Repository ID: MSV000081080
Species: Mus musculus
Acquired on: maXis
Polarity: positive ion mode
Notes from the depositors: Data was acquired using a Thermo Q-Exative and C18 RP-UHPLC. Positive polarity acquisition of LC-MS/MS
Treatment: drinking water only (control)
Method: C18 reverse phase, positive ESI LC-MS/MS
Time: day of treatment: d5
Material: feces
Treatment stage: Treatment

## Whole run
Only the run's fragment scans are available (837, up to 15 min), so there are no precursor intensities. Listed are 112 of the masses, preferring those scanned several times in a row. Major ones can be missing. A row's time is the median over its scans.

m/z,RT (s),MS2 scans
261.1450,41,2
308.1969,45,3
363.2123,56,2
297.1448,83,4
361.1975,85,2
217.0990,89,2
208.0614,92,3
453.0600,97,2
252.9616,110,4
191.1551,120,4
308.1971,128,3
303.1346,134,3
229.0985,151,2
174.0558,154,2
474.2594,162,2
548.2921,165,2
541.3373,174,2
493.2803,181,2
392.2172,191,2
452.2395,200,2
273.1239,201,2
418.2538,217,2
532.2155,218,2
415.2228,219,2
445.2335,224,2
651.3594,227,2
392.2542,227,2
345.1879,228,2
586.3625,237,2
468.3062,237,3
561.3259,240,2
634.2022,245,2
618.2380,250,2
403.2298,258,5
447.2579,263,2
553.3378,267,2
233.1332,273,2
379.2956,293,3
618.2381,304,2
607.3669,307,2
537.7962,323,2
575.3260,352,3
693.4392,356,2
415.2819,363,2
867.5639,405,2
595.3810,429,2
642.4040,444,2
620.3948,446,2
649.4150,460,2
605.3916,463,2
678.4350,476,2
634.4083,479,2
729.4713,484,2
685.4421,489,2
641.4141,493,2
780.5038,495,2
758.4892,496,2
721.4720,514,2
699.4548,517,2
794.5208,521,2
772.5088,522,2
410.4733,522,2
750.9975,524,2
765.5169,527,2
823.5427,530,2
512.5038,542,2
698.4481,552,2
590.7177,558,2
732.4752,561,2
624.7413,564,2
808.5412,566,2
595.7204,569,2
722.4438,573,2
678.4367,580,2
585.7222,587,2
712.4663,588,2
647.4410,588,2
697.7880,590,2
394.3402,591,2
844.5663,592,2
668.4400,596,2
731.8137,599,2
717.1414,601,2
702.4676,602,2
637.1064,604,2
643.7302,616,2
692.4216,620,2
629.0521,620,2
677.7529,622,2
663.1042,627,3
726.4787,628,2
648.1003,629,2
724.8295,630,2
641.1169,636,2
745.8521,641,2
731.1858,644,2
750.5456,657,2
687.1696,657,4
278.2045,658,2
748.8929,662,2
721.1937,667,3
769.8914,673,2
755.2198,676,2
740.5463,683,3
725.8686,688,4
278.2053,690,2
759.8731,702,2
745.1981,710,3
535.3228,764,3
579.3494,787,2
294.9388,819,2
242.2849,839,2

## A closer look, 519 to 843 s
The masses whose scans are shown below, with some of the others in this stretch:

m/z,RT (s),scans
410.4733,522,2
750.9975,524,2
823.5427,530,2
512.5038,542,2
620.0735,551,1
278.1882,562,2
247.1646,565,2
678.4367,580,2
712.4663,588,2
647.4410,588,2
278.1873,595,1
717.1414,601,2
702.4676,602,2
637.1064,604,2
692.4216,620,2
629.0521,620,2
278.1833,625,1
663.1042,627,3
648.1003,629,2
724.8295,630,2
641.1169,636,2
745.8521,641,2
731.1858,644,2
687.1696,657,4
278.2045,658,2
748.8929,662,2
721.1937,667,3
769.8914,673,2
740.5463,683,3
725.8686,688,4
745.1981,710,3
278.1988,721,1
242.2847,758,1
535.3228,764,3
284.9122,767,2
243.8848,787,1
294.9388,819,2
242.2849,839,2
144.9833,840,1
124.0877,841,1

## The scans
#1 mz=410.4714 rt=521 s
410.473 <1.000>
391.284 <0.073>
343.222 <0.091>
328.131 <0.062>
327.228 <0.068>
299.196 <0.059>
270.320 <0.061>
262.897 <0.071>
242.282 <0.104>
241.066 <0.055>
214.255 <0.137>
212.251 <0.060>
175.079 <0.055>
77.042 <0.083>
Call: Ion formula probably C28H60N+. A better scan would help confirm this.

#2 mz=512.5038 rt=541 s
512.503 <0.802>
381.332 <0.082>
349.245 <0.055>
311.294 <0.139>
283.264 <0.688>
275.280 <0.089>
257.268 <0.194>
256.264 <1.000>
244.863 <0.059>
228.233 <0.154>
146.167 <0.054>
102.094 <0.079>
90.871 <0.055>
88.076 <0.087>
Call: Ion formula probably C32H66NO3+. A better scan would help confirm this. Estimated probability 0.89.
Assigned peaks:
  512.503 = precursor
  311.294 = C20H39O2+
  283.264 = C18H35O2+
  256.264 = C16H34NO+
  228.233 = C14H30NO+
  88.076 = C4H10NO+

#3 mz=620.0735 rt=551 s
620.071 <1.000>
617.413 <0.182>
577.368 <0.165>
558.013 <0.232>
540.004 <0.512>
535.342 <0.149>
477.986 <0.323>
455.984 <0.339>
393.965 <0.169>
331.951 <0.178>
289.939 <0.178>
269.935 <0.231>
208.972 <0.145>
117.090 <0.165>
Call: Likely inorganic or metal-containing ion. A better scan would help confirm this. Estimated probability 0.77.

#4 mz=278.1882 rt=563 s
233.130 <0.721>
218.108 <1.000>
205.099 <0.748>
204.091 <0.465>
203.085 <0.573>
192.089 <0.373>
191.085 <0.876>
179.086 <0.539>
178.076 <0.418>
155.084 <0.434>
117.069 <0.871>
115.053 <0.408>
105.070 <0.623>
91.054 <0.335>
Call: Neutral losses: C2H7N to 233.130. Fragments with one fitting formula: 117.069 C9H9+, 105.070 C8H9+, 91.054 C7H7+.

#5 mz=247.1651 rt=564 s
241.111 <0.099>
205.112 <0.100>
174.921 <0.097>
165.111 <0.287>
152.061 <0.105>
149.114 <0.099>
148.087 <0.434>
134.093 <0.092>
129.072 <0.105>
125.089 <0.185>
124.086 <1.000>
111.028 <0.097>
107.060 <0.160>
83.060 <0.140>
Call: Ion formula probably C11H23N2O4+. A better scan would help confirm this. Some main peaks are unassigned, so the spectrum may be mixed.

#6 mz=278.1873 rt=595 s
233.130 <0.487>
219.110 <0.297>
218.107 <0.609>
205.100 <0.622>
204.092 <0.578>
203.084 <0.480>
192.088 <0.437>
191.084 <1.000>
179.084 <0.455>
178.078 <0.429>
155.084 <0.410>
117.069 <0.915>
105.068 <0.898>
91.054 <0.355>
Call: Neutral losses: C2H7N to 233.130. Fragments with one fitting formula: 91.054 C7H7+.

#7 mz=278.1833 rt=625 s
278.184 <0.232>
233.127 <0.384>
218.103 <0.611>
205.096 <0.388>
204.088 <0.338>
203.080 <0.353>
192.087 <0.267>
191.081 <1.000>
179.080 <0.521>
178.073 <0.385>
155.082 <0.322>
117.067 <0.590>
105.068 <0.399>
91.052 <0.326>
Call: Neutral losses: C2H7N to 233.127.

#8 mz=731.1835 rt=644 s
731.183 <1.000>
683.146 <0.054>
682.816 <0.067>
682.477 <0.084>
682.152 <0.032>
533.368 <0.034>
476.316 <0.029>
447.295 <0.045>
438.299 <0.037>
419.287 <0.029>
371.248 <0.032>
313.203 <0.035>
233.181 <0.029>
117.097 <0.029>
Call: Ion formula probably C32H36NaO18+. A better scan would help confirm this.

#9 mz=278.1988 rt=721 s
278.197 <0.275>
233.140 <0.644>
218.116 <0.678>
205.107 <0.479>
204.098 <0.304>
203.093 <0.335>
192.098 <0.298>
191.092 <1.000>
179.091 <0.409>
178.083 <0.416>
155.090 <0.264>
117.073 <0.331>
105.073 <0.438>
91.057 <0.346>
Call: Neutral losses: C2H7N to 233.140.

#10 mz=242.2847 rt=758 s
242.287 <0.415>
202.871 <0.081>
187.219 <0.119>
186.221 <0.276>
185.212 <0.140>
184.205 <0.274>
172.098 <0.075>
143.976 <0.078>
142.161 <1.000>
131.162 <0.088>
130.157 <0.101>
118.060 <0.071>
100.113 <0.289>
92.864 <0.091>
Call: The ion is C16H36N+. A better scan would help confirm this. Some main peaks are unassigned, so the spectrum may be mixed.

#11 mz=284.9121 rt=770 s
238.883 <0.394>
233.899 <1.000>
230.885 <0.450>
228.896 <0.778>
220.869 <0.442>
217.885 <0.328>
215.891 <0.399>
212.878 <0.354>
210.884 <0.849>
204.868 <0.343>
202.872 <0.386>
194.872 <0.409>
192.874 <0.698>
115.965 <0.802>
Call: Likely inorganic or metal-containing ion. Estimated probability 0.65.

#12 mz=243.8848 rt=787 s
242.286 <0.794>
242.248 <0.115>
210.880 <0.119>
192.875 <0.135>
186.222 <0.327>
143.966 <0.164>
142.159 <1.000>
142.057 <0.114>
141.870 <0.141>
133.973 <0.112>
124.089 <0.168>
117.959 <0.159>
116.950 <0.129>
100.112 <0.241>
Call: No annotation.

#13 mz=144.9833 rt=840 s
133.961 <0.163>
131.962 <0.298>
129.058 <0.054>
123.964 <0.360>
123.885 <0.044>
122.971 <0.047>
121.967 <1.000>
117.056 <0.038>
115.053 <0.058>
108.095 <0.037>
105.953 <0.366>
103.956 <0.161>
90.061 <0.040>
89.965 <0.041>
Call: Likely inorganic or metal-containing ion. Estimated probability 0.80.

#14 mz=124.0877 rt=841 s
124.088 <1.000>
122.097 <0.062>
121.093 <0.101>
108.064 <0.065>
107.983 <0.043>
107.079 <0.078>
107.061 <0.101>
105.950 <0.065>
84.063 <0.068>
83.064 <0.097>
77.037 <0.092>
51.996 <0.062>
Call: The ion is C6H10N3+. A better scan would help confirm this.

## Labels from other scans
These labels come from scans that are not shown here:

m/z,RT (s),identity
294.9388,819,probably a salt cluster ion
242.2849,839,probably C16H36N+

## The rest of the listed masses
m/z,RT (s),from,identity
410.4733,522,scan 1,tentatively C28H60N+
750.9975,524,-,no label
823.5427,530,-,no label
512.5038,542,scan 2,tentatively C32H66NO3+
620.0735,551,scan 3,probably an inorganic or metal-containing ion
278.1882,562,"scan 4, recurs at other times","no label (perhaps background, or a peak's tail)"
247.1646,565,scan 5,tentatively C11H23N2O4+ (the spectrum may be mixed)
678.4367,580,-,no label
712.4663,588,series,"likely an ethoxylated polymer, in a series 44.026 Da apart in neutral mass"
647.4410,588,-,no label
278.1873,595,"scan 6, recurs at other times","no label (perhaps background, or a peak's tail)"
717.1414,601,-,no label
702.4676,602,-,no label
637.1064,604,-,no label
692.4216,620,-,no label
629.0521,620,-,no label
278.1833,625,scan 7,no label
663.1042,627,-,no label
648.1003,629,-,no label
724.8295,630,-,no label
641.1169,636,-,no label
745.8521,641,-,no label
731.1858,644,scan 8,tentatively C32H36NaO18+
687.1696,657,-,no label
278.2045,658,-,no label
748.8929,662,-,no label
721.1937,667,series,"likely an ethoxylated polymer, in a series 44.026 Da apart in neutral mass"
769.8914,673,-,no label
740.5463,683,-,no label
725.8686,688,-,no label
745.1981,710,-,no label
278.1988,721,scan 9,no label
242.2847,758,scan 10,probably C16H36N+ (the spectrum may be mixed)
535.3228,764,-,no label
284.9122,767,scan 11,probably an inorganic or metal-containing ion
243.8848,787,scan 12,no label
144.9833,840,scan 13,probably an inorganic or metal-containing ion
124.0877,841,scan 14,probably C6H10N3+